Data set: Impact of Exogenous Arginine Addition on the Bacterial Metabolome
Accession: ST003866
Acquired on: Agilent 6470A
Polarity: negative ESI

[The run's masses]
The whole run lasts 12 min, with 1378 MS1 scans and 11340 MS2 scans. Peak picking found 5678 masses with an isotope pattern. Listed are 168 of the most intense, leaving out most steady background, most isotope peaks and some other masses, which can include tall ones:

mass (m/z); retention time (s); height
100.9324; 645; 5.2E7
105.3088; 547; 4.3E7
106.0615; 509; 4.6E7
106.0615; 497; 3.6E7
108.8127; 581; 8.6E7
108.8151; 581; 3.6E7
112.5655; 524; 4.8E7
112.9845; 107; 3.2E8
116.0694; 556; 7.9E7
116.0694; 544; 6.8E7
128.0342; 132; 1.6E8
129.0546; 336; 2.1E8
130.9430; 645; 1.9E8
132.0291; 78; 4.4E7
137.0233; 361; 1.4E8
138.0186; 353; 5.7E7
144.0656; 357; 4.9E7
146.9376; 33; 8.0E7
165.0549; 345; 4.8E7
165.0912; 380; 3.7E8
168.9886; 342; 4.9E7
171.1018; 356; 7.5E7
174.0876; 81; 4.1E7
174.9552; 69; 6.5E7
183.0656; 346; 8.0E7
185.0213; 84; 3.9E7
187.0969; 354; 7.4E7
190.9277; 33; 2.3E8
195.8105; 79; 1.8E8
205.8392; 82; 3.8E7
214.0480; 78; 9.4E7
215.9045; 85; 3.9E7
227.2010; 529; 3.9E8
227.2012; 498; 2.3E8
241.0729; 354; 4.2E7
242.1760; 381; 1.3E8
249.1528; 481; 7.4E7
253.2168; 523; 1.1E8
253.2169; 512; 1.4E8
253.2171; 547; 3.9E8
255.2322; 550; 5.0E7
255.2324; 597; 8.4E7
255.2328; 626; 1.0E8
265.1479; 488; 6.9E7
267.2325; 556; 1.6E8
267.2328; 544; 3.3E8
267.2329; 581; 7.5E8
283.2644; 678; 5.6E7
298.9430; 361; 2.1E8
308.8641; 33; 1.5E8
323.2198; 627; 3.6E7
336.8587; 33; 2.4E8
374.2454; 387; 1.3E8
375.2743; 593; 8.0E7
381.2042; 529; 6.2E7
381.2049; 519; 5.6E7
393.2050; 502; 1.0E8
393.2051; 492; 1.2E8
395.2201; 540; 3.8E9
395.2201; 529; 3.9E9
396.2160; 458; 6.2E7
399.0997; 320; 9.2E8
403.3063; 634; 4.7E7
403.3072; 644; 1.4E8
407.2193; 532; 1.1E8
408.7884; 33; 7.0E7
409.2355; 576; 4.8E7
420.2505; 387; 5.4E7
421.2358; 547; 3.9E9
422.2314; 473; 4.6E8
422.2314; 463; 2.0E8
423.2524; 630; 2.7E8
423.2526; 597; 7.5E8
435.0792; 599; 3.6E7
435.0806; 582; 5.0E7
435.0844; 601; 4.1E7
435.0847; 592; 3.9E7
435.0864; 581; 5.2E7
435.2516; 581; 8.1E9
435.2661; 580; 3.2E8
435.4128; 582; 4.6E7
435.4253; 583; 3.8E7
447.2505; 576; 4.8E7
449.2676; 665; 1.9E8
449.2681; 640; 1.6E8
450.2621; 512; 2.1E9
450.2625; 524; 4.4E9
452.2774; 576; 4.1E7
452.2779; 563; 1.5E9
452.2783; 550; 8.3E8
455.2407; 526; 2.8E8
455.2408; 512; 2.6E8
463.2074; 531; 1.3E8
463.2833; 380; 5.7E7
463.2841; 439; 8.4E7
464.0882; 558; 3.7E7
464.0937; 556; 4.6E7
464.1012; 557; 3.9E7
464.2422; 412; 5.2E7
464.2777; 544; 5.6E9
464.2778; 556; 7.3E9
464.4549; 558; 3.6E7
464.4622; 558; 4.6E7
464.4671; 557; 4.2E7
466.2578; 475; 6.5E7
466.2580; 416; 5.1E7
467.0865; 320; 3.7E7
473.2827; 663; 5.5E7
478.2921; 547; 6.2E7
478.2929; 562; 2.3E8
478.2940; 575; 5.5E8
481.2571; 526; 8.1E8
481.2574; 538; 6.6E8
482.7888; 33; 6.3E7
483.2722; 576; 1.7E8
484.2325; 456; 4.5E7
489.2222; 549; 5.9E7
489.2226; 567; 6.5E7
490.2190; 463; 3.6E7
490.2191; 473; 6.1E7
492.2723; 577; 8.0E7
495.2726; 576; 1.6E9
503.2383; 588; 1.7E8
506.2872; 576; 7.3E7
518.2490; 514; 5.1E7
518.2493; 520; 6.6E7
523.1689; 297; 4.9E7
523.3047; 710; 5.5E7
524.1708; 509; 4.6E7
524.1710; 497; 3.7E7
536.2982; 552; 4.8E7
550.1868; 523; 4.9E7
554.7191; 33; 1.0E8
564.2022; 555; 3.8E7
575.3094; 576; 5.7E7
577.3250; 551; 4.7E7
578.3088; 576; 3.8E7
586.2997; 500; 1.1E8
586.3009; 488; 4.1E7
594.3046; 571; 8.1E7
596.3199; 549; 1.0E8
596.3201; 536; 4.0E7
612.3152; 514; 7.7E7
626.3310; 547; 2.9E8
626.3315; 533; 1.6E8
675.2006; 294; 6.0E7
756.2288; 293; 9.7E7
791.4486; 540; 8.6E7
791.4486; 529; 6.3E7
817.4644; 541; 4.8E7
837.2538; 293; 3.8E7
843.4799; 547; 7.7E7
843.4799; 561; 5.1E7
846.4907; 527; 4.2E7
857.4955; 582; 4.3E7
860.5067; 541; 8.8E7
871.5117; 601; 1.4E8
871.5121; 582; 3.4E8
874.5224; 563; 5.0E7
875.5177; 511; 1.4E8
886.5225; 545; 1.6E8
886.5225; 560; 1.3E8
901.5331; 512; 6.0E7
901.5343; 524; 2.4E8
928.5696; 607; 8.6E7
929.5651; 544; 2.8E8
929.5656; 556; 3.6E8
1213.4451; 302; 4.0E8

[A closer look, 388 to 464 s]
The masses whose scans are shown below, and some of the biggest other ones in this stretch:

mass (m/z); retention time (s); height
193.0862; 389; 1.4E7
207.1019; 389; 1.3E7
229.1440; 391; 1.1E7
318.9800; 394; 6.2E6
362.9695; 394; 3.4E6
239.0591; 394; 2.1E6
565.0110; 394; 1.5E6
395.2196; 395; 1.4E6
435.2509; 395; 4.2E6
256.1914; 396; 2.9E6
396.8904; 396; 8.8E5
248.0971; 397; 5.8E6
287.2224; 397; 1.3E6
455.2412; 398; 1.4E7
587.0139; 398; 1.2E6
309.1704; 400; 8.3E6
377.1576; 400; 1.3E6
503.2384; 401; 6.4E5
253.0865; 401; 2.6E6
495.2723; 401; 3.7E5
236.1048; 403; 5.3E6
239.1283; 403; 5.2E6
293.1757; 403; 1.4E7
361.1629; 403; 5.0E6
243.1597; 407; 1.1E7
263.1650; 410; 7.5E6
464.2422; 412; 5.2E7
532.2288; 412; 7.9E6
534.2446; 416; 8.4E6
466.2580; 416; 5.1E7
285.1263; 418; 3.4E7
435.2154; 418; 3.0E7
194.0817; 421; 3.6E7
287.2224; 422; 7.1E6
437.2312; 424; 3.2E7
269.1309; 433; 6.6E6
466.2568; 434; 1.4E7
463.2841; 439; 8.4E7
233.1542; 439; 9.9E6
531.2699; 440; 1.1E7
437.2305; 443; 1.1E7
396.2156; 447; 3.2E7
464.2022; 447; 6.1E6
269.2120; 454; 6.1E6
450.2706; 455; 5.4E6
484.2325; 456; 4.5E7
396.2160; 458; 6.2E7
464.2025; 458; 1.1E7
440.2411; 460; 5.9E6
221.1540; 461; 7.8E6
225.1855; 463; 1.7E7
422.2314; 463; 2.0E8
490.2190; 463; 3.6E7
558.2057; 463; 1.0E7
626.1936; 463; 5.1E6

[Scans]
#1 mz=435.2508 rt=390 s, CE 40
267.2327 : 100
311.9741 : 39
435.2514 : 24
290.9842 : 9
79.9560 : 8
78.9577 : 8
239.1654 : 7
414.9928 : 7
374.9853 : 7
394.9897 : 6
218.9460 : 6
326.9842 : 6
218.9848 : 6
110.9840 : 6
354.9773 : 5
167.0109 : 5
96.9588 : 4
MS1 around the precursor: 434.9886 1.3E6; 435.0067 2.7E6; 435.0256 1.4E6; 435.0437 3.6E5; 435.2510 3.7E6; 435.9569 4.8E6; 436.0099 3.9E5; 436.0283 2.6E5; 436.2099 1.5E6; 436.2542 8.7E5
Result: C21H40O7P-; most likely C21H41O7P as [M-H]-. No structure assigned. Likely class: Glycerophospholipids.
Annotated peaks: 78.9577: O3P- | 110.9840: CH4O4P- | 167.0109: C4H8O5P- | 239.1654: C14H23O3- | 267.2327: C17H31O2- | 435.2514: precursor
Possible structures for C21H41O7P [M-H]- (probability): CCCCCCCC=CCCCCCCCC(=O)OCC(O)COP(=O)(O)OC (in silico): 13% | not listed: 87%

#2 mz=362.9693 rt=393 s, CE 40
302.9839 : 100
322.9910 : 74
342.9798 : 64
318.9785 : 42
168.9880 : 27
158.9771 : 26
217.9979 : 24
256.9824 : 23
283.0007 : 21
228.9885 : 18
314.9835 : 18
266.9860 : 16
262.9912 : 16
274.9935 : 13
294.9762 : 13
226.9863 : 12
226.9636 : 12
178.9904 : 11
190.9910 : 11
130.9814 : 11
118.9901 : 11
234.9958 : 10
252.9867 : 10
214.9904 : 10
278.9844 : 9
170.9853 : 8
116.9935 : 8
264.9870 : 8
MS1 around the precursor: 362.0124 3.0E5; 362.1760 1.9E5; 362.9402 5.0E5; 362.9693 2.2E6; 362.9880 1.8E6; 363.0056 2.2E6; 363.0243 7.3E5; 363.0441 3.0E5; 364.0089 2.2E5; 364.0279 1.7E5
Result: Neutral losses: CO2 to 318.9785. The spectrum may be mixed.

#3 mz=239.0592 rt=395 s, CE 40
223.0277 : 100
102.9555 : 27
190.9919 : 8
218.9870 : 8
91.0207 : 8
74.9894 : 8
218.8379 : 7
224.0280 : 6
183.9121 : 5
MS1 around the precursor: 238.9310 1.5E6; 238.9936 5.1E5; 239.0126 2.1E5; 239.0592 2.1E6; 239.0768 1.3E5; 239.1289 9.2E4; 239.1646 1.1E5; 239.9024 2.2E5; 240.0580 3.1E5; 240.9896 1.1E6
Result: Ranked ion formulas (unconfirmed): C8H15O6S- 0.14; C9H11N4O2S- 0.09. The spectrum may be mixed.

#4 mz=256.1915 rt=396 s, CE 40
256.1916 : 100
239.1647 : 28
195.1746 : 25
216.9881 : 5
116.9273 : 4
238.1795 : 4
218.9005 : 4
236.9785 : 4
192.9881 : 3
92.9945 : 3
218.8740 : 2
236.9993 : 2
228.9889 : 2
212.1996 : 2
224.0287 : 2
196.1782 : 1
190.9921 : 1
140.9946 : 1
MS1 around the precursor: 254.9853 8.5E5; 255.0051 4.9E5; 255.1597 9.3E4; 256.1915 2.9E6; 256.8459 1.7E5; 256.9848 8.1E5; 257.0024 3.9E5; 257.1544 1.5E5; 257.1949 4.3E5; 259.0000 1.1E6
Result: C14H26NO3-; most likely C14H27NO3 as [M-H]-. No structure assigned. Likely class: Fatty Acyls.
Annotated peaks: 195.1746: C13H23O- | 212.1996: C13H26NO- | 238.1795: C14H24NO2- | 239.1647: C14H23O3- | 256.1916: precursor
Possible structures for C14H27NO3 [M-H]- (probability): 14-amino-14-oxotetradecanoic acid, NC(=O)CCCCCCCCCCCCC(=O)O (in silico): 20% | not listed: 80%

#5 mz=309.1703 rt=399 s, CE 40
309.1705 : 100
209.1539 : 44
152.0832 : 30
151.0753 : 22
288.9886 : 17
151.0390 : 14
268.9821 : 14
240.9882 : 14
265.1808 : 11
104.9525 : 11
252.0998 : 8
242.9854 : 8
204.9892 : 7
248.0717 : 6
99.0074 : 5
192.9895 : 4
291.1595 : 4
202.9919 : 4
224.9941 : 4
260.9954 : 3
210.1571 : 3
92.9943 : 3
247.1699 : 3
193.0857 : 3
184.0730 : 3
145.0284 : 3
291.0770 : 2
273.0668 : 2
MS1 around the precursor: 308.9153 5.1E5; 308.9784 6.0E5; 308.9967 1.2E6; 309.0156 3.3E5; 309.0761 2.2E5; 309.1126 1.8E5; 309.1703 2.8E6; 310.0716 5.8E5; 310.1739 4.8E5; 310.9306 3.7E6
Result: C17H25O5-; most likely C17H26O5 as [M-H]-. No structure assigned. The spectrum may be mixed.
Annotated peaks: 99.0074: C4H3O3- | 145.0284: C9H5O2- | 151.0390: C8H7O3- | 151.0753: C9H11O2- | 152.0832: C9H12O2-• | 193.0857: C11H13O3- | 209.1539: C13H21O2- | 247.1699: C16H23O2- | 252.0998: C13H16O5-• | 265.1808: C16H25O3- | 291.1595: C17H23O4- | 309.1705: precursor

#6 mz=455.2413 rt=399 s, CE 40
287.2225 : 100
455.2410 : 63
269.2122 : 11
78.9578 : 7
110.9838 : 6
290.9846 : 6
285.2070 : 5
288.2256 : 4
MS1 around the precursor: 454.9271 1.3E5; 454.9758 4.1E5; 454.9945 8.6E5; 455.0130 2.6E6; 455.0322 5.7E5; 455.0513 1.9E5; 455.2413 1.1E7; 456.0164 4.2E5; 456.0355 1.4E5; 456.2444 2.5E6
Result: C20H40O9P-; most likely C18H37O7P as [M+CH3COO]-. No structure assigned. Likely class: Glycerophospholipids. This ion alone may not settle the call.
Annotated peaks: 78.9578: O3P- | 110.9838: CH4O4P- | 269.2122: C16H29O3- | 285.2070: C16H29O4- | 287.2225: C16H31O4- | 455.2410: precursor

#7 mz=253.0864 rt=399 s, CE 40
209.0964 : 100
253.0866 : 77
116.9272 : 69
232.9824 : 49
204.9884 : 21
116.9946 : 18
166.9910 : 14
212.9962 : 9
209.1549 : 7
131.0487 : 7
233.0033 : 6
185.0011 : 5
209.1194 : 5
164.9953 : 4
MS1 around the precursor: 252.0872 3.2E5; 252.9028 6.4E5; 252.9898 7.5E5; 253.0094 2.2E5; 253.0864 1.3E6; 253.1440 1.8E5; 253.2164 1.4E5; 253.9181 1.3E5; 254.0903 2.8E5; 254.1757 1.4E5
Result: C16H13O3-; most likely C16H14O3 as [M-H]-. No structure assigned. The spectrum may be mixed.

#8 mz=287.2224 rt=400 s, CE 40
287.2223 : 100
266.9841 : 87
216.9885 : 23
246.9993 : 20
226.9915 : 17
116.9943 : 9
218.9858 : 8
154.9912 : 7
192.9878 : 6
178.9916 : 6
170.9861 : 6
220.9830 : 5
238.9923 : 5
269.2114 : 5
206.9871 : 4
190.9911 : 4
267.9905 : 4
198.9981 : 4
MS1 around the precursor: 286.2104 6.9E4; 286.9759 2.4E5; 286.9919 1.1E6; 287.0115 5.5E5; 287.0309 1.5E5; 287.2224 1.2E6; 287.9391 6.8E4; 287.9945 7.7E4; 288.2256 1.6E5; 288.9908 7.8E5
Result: Tentative composition C16H31O4-. The spectrum may be mixed.

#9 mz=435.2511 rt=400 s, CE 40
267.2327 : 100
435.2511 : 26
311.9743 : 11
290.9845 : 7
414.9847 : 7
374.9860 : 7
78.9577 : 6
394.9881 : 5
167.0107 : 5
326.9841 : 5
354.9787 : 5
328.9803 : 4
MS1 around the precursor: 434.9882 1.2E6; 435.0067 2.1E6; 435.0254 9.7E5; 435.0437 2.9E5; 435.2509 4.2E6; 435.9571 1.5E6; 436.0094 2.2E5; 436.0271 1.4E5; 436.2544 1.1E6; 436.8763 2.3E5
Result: C21H40O7P-; most likely C21H41O7P as [M-H]-. No structure assigned. Likely class: Glycerophospholipids.
Annotated peaks: 78.9577: O3P- | 167.0107: C4H8O5P- | 267.2327: C17H31O2- | 435.2511: precursor
Possible structures for C21H41O7P [M-H]- (probability): CCCCCCCC=CCCCCCCCC(=O)OCC(O)COP(=O)(O)OC (in silico): 13% | not listed: 87%

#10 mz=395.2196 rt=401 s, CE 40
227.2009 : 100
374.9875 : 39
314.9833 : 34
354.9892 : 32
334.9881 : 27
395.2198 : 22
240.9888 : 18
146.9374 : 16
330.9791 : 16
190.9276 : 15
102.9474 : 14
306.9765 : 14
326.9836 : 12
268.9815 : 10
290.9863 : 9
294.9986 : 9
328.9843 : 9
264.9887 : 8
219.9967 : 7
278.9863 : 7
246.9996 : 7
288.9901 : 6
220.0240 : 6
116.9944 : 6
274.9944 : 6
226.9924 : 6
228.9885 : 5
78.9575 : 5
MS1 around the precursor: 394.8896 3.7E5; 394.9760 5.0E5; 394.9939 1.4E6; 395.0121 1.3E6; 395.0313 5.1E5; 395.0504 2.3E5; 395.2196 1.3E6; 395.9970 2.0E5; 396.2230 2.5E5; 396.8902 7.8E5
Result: C18H36O7P-; most likely C18H37O7P as [M-H]-. No structure assigned. Some main peaks are unassigned, so the spectrum may be mixed. The spectrum may be mixed.

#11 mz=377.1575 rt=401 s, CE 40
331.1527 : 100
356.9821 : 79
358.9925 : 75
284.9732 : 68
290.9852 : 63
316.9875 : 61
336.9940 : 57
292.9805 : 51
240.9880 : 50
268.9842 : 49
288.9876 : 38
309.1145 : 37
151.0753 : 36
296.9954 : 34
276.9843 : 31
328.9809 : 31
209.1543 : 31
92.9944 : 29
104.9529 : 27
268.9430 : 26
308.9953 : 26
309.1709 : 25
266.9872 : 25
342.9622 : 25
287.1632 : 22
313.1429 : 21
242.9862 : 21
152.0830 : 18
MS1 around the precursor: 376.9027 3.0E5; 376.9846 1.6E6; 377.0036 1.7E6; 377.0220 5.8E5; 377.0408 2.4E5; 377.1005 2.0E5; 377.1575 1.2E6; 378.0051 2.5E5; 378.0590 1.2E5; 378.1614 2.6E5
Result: Elutes with scan 5, and together they fit one molecule, C17H26O5, as [M-H]- there and [M-H+HCOONa]- here. Without that clue: Composition C18H24F3O5-; not identified further. This ion alone may not settle the call. Some main peaks are unassigned, so the spectrum may be mixed. The spectrum may be mixed.

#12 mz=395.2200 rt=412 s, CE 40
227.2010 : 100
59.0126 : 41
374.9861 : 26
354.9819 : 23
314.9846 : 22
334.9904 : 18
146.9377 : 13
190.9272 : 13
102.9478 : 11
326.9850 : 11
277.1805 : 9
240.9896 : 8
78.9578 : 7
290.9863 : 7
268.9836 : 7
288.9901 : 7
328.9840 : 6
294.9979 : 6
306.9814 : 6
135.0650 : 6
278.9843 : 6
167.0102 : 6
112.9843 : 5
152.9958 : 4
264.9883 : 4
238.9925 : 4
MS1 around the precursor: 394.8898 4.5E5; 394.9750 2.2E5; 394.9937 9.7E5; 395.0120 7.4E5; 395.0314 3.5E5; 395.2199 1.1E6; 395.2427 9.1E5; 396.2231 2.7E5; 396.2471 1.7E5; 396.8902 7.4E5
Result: C18H36O7P-; most likely C18H37O7P as [M-H]-. No structure assigned. Likely class: Glycerophospholipids.
Annotated peaks: 59.0126: C2H3O2- | 78.9578: O3P- | 135.0650: C5H11O4- | 152.9958: C3H6O5P- | 167.0102: C4H8O5P- | 227.2010: C14H27O2- | 277.1805: C17H25O3-
Possible structures for C18H37O7P [M-H]- (probability): (2-methoxy-3-phosphonooxypropyl) tetradecanoate, CCCCCCCCCCCCCC(=O)OCC(COP(=O)(O)O)OC: 11% | CCCCCCCCCCCCCC(=O)OCC(O)COP(=O)(O)OC (in silico): 9% | CCCCCCCCCCCCCC(=O)OC(CO)COP(=O)(O)OC (in silico): 3% | not listed: 77%

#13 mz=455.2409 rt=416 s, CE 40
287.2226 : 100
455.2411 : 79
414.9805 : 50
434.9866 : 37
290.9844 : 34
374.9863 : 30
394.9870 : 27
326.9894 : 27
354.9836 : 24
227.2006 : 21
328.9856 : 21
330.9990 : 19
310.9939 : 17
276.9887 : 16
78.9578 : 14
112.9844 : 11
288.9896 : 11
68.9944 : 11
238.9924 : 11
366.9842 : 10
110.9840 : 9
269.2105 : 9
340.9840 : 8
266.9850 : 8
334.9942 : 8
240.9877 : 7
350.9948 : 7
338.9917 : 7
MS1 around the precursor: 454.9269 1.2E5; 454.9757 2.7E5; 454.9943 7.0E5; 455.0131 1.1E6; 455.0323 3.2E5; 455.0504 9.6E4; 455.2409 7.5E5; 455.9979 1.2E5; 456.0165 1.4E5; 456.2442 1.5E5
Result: Composition C20H40O9P-; not identified further. This ion alone may not settle the call. Some main peaks are unassigned, so the spectrum may be mixed. The spectrum may be mixed.

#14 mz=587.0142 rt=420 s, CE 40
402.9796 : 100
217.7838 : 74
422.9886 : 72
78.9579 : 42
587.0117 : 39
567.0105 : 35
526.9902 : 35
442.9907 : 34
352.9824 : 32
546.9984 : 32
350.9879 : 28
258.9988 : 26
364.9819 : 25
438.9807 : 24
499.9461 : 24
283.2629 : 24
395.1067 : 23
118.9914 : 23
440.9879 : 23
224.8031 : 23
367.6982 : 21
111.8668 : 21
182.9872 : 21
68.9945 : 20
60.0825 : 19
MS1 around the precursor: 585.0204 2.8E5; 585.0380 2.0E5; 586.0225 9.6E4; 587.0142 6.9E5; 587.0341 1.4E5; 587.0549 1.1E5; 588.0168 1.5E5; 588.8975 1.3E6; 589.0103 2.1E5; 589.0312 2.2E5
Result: Neutral losses: C2H4O2 to 526.9902.

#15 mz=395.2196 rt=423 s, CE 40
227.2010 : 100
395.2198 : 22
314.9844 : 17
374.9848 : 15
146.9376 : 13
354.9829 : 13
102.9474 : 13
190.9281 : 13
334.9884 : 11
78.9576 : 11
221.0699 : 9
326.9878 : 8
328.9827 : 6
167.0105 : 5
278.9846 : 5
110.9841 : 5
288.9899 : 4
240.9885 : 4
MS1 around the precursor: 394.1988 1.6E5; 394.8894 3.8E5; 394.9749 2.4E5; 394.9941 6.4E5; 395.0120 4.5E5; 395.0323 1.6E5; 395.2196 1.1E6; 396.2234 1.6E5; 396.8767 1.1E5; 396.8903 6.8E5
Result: C18H36O7P-; most likely C18H37O7P as [M-H]-. No structure assigned. Likely class: Glycerophospholipids.
Annotated peaks: 78.9576: O3P- | 110.9841: CH4O4P- | 167.0105: C4H8O5P- | 227.2010: C14H27O2- | 395.2198: precursor
Possible structures for C18H37O7P [M-H]- (probability): (2-methoxy-3-phosphonooxypropyl) tetradecanoate, CCCCCCCCCCCCCC(=O)OCC(COP(=O)(O)O)OC: 11% | CCCCCCCCCCCCCC(=O)OCC(O)COP(=O)(O)OC (in silico): 9% | CCCCCCCCCCCCCC(=O)OC(CO)COP(=O)(O)OC (in silico): 3% | not listed: 77%

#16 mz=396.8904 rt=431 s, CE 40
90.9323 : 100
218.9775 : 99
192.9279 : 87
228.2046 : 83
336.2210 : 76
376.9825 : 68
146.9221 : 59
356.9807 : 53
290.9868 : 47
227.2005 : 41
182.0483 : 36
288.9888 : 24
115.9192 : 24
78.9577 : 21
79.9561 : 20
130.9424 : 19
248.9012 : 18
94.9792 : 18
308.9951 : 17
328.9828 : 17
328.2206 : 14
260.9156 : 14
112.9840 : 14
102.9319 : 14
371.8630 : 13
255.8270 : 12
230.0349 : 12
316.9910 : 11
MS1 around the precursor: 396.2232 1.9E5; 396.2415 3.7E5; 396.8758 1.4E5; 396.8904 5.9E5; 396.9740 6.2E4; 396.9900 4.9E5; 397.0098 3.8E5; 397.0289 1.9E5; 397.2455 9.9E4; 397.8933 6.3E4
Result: Likely inorganic or metal-containing ion. The spectrum may be mixed.

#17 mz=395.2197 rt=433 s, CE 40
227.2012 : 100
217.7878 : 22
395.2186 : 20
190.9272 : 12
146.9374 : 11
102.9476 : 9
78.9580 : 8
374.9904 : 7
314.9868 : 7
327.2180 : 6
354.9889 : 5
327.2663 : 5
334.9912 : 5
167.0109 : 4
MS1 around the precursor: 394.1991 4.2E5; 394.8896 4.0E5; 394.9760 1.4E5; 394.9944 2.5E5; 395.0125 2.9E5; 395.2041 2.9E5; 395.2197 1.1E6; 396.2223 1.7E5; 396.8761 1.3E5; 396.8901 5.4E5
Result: C18H36O7P-; most likely C18H37O7P as [M-H]-. No structure assigned. Likely class: Glycerophospholipids.
Annotated peaks: 78.9580: O3P- | 167.0109: C4H8O5P- | 227.2012: C14H27O2- | 395.2186: precursor
Possible structures for C18H37O7P [M-H]- (probability): (2-methoxy-3-phosphonooxypropyl) tetradecanoate, CCCCCCCCCCCCCC(=O)OCC(COP(=O)(O)O)OC: 11% | CCCCCCCCCCCCCC(=O)OCC(O)COP(=O)(O)OC (in silico): 9% | CCCCCCCCCCCCCC(=O)OC(CO)COP(=O)(O)OC (in silico): 3% | not listed: 77%

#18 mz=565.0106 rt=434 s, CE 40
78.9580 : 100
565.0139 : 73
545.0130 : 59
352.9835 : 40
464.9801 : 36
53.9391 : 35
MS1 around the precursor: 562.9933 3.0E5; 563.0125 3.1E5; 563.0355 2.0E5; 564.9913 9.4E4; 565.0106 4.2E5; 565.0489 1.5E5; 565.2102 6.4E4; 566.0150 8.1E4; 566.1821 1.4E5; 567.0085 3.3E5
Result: Likely inorganic or metal-containing ion.

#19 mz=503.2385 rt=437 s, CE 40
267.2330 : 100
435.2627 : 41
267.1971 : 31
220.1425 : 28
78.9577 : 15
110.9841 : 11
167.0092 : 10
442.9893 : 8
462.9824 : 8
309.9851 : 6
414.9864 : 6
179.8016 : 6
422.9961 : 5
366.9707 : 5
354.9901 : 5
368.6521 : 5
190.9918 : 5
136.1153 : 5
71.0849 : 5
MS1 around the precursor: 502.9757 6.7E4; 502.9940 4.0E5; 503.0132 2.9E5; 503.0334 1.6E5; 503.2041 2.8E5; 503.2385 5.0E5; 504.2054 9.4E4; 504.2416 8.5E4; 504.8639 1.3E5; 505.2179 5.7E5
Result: Likely the lipid LPA 18:1 (C21H41O7P, [M-H+HCOONa]-). This ion alone may not settle the call. The spectrum may be mixed.
Annotated peaks: 78.9577: O3P- | 267.2330: C17H31O2-

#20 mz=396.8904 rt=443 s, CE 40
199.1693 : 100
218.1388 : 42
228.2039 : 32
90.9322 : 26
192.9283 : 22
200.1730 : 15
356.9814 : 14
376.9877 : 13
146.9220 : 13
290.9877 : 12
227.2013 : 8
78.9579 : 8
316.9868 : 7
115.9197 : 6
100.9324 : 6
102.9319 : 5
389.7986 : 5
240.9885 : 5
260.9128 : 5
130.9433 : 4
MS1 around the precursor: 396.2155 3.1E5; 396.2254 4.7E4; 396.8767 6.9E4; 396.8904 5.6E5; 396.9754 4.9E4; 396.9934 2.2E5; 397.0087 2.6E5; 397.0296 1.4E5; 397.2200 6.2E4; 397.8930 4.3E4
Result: Likely inorganic or metal-containing ion. This scan alone may not settle the call. The spectrum may be mixed.

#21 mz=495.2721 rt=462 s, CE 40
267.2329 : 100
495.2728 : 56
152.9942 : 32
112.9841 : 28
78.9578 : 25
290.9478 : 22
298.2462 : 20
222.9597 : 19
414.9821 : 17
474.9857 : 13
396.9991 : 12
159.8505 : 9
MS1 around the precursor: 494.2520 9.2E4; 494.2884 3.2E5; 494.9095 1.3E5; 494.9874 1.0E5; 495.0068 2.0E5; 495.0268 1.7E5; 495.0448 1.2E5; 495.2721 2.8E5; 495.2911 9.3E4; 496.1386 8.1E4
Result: Composition C23H44O9P-; not identified further. Likely class: Glycerophospholipids.
Annotated peaks: 78.9578: O3P- | 152.9942: C3H6O5P- | 267.2329: C17H31O2- | 495.2728: precursor

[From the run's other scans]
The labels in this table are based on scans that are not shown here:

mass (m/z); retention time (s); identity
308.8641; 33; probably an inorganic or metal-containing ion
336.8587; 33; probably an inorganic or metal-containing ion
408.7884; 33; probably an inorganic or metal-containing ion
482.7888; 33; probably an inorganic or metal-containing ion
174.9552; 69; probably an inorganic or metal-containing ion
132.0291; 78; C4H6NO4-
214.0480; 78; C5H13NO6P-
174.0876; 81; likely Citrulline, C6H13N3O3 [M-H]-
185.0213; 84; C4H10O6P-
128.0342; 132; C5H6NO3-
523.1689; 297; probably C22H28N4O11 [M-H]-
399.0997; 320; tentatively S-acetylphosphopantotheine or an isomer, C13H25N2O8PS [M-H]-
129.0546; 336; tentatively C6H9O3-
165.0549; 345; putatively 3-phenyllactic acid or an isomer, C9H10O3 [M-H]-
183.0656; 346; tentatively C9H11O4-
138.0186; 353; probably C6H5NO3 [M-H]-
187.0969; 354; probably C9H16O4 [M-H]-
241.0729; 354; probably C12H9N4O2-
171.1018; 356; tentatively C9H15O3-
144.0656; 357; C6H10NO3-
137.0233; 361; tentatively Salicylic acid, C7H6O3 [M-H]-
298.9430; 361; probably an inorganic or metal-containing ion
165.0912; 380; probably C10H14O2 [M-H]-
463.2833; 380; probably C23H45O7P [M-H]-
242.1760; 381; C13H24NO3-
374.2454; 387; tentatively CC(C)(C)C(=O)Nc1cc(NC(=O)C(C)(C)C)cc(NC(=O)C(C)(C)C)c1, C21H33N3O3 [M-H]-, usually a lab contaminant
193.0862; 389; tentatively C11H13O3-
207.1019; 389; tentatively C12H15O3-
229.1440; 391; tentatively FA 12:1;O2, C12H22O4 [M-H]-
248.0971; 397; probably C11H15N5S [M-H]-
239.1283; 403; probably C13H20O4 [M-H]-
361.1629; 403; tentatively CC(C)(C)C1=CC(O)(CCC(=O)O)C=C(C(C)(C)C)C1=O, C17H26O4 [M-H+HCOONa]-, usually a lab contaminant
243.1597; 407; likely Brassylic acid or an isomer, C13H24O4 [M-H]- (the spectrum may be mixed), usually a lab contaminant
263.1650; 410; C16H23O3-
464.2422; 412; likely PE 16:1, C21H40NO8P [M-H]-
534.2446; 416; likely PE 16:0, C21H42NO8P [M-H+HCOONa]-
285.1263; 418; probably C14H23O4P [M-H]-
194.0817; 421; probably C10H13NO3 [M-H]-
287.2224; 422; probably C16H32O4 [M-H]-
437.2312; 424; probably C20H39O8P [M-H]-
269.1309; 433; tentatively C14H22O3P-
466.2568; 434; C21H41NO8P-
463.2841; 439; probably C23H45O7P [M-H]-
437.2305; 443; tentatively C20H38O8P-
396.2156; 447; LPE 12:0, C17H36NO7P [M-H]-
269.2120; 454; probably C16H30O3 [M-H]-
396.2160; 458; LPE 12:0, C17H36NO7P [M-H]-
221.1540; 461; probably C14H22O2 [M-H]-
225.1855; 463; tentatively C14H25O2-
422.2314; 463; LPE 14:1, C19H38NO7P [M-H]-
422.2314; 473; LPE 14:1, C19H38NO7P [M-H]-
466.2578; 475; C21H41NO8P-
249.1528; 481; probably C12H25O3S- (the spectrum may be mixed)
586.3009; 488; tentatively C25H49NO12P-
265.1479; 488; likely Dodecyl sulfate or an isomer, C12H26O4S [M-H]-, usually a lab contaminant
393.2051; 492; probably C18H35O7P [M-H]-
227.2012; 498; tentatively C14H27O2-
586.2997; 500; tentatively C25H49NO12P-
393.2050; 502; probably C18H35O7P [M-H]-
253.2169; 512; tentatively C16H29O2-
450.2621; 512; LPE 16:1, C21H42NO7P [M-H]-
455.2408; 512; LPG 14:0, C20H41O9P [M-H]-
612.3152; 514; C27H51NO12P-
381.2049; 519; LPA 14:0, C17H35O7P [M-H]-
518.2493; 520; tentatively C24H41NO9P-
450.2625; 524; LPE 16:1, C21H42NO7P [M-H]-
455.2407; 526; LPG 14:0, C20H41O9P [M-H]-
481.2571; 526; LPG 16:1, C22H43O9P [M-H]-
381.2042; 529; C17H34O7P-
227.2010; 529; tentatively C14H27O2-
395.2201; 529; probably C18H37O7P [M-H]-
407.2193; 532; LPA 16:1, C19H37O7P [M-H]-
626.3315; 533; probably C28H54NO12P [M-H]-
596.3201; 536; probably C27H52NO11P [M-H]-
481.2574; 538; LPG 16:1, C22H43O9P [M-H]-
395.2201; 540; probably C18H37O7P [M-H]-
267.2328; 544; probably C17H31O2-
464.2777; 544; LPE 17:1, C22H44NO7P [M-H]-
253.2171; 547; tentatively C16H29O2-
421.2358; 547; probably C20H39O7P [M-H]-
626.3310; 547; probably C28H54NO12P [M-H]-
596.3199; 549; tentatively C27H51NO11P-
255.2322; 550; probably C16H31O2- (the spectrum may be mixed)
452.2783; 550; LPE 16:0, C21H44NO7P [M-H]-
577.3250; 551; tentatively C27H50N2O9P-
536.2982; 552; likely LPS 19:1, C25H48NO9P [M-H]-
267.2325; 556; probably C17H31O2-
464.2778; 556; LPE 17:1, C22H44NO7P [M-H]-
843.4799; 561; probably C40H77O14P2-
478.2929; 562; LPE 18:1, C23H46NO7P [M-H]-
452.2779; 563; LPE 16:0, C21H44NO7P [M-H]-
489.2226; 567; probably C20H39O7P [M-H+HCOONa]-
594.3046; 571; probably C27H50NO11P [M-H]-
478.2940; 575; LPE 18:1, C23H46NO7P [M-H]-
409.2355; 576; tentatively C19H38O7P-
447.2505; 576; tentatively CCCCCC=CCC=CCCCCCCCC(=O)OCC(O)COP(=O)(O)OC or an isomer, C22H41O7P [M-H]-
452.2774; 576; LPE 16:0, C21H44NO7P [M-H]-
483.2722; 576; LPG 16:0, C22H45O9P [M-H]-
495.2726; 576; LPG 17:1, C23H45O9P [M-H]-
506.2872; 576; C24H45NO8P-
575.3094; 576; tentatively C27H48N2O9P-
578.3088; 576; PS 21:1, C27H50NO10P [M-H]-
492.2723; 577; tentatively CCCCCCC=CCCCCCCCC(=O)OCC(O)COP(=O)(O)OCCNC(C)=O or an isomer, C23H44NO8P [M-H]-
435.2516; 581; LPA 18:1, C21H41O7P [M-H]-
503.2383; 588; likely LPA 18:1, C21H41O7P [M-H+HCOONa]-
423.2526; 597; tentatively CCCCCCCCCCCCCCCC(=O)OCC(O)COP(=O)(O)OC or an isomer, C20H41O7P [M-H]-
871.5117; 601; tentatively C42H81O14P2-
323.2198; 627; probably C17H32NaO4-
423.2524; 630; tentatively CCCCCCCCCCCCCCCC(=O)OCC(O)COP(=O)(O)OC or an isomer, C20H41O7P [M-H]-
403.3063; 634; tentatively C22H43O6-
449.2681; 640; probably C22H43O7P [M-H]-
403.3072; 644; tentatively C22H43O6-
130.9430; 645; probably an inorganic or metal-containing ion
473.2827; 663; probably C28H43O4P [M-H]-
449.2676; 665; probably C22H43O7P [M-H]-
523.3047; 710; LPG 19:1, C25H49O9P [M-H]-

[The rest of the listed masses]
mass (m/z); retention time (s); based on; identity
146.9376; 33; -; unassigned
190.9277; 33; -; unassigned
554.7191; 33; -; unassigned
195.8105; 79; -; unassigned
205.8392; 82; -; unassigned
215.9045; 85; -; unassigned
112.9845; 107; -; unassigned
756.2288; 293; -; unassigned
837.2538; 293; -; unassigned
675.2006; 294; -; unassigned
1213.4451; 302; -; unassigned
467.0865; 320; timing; probably [M-H+HCOONa]- of the molecule that gives 399.0997 (tentatively S-acetylphosphopantotheine or an isomer)
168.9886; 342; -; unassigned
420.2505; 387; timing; probably [M+HCOO]- of the molecule that gives 374.2454 (C21H33N3O3), usually a lab contaminant
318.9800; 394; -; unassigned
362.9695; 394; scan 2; unassigned
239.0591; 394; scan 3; unassigned
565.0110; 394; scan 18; probably an inorganic or metal-containing ion
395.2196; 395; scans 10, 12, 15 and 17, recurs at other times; probably C18H37O7P [M-H]- (the spectrum may be mixed) (perhaps background, or a peak's tail)
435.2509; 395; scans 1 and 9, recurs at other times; probably C21H41O7P [M-H]- (perhaps background, or a peak's tail)
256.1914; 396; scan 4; probably C14H27NO3 [M-H]-
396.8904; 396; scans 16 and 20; probably an inorganic or metal-containing ion
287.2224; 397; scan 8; tentatively C16H31O4- (the spectrum may be mixed)
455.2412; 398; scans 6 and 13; probably C18H37O7P [M+CH3COO]-
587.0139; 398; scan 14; unassigned
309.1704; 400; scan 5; probably C17H26O5 [M-H]- (the spectrum may be mixed)
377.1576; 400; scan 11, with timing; probably C18H24F3O5- (the spectrum may be mixed), though it may just be [M-H+HCOONa]- of the molecule that gives 309.1704 (C17H26O5)
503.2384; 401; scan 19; likely LPA 18:1, C21H41O7P [M-H+HCOONa]- (the spectrum may be mixed)
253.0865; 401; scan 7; probably C16H14O3 [M-H]- (the spectrum may be mixed)
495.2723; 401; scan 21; C23H44O9P-
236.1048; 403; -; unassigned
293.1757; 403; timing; probably [M-H]- of the molecule that gives 361.1629 (tentatively CC(C)(C)C1=CC(O)(CCC(=O)O)C=C(C(C)(C)C)C1=O), usually a lab contaminant
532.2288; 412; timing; probably [M-H+HCOONa]- of the molecule that gives 464.2422 (likely PE 16:1)
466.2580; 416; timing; probably [M-H]- of the molecule that gives 534.2446 (likely PE 16:0)
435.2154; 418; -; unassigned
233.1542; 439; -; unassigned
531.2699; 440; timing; probably [M-H+HCOONa]- of the molecule that gives 463.2841 (C23H45O7P)
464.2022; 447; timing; probably [M-H+HCOONa]- of the molecule that gives 396.2156 (LPE 12:0)
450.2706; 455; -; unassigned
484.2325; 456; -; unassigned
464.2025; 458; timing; probably [M-H+HCOONa]- of the molecule that gives 396.2160 (LPE 12:0)
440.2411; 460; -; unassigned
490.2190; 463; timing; probably [M-H+HCOONa]- of the molecule that gives 422.2314 (LPE 14:1)
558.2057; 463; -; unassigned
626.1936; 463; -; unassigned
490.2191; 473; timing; probably [M-H+HCOONa]- of the molecule that gives 422.2314 (LPE 14:1)
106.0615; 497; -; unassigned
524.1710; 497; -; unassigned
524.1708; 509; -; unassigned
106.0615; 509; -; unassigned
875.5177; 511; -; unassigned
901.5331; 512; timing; probably [2M-H]- of the molecule that gives 450.2621 (LPE 16:1)
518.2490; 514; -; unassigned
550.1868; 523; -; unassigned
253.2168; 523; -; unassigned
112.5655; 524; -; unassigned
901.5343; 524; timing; probably [2M-H]- of the molecule that gives 450.2625 (LPE 16:1)
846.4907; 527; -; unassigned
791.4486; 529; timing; probably [2M-H]- of the molecule that gives 395.2201 (C18H37O7P)
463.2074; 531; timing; probably [M-H+HCOONa]- of the molecule that gives 395.2201 (C18H37O7P)
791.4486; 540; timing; probably [2M-H]- of the molecule that gives 395.2201 (C18H37O7P)
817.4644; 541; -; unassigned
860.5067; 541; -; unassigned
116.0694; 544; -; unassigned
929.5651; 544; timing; probably [2M-H]- of the molecule that gives 464.2777 (LPE 17:1)
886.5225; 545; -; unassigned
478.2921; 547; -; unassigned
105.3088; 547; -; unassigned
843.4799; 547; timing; probably [2M-H]- of the molecule that gives 421.2358 (C20H39O7P)
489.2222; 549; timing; probably [M-H+HCOONa]- of the molecule that gives 421.2358 (C20H39O7P)
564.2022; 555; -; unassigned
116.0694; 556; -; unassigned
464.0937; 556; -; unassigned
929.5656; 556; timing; probably [2M-H]- of the molecule that gives 464.2778 (LPE 17:1)
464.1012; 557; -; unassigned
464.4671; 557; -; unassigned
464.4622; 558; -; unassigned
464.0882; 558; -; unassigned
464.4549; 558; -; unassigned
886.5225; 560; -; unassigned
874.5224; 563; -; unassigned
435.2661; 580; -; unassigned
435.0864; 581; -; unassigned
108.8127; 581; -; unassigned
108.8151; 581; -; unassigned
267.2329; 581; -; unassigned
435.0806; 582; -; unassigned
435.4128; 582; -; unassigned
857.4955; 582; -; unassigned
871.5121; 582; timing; probably [2M-H]- of the molecule that gives 435.2516 (LPA 18:1)
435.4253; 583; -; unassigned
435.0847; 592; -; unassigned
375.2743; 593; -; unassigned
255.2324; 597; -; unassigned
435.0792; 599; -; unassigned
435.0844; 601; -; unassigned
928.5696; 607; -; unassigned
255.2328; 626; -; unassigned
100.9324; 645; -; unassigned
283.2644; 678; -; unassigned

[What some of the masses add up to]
- At 320 s, 2 masses probably come from one molecule, tentatively S-acetylphosphopantotheine or an isomer (C13H25N2O8PS): 399.0997 [M-H]- and 467.0865 [M-H+HCOONa]-.
- At 387 s, 2 masses probably come from one molecule, tentatively CC(C)(C)C(=O)Nc1cc(NC(=O)C(C)(C)C)cc(NC(=O)C(C)(C)C)c1 (C21H33N3O3), usually a lab contaminant: 374.2454 [M-H]- and 420.2505 [M+HCOO]-.
- At 403 s, 2 masses probably come from one molecule, tentatively CC(C)(C)C1=CC(O)(CCC(=O)O)C=C(C(C)(C)C)C1=O (C17H26O4), usually a lab contaminant: 361.1629 [M-H+HCOONa]- and 293.1757 [M-H]-.
- At 412 s, 2 masses probably come from one molecule, likely PE 16:1 (C21H40NO8P): 464.2422 [M-H]- and 532.2288 [M-H+HCOONa]-.
- At 416 s, 2 masses probably come from one molecule, likely PE 16:0 (C21H42NO8P): 534.2446 [M-H+HCOONa]- and 466.2580 [M-H]-.
- At 439 s, 2 masses probably come from one molecule, C23H45O7P: 463.2841 [M-H]- and 531.2699 [M-H+HCOONa]-.
- At 447 s, 2 masses probably come from one molecule, LPE 12:0 (C17H36NO7P): 396.2156 [M-H]- and 464.2022 [M-H+HCOONa]-.
- At 458 s, 2 masses probably come from one molecule, LPE 12:0 (C17H36NO7P): 396.2160 [M-H]- and 464.2025 [M-H+HCOONa]-.
- At 463 s, 2 masses probably come from one molecule, LPE 14:1 (C19H38NO7P): 422.2314 [M-H]- and 490.2190 [M-H+HCOONa]-.
- At 473 s, 2 masses probably come from one molecule, LPE 14:1 (C19H38NO7P): 422.2314 [M-H]- and 490.2191 [M-H+HCOONa]-.
- At 512 s, 2 masses probably come from one molecule, LPE 16:1 (C21H42NO7P): 450.2621 [M-H]- and 901.5331 [2M-H]-.
- At 524 s, 2 masses probably come from one molecule, LPE 16:1 (C21H42NO7P): 450.2625 [M-H]- and 901.5343 [2M-H]-.
- At 529 s, 3 masses probably come from one molecule, C18H37O7P: 395.2201 [M-H]-, 463.2074 [M-H+HCOONa]- and 791.4486 [2M-H]-.
- At 540 s, 2 masses probably come from one molecule, C18H37O7P: 395.2201 [M-H]- and 791.4486 [2M-H]-.
- At 544 s, 2 masses probably come from one molecule, LPE 17:1 (C22H44NO7P): 464.2777 [M-H]- and 929.5651 [2M-H]-.
- At 547 s, 3 masses probably come from one molecule, C20H39O7P: 421.2358 [M-H]-, 489.2222 [M-H+HCOONa]- and 843.4799 [2M-H]-.
- At 556 s, 2 masses probably come from one molecule, LPE 17:1 (C22H44NO7P): 464.2778 [M-H]- and 929.5656 [2M-H]-.
- At 581 s, 2 masses probably come from one molecule, LPA 18:1 (C21H41O7P): 435.2516 [M-H]- and 871.5121 [2M-H]-.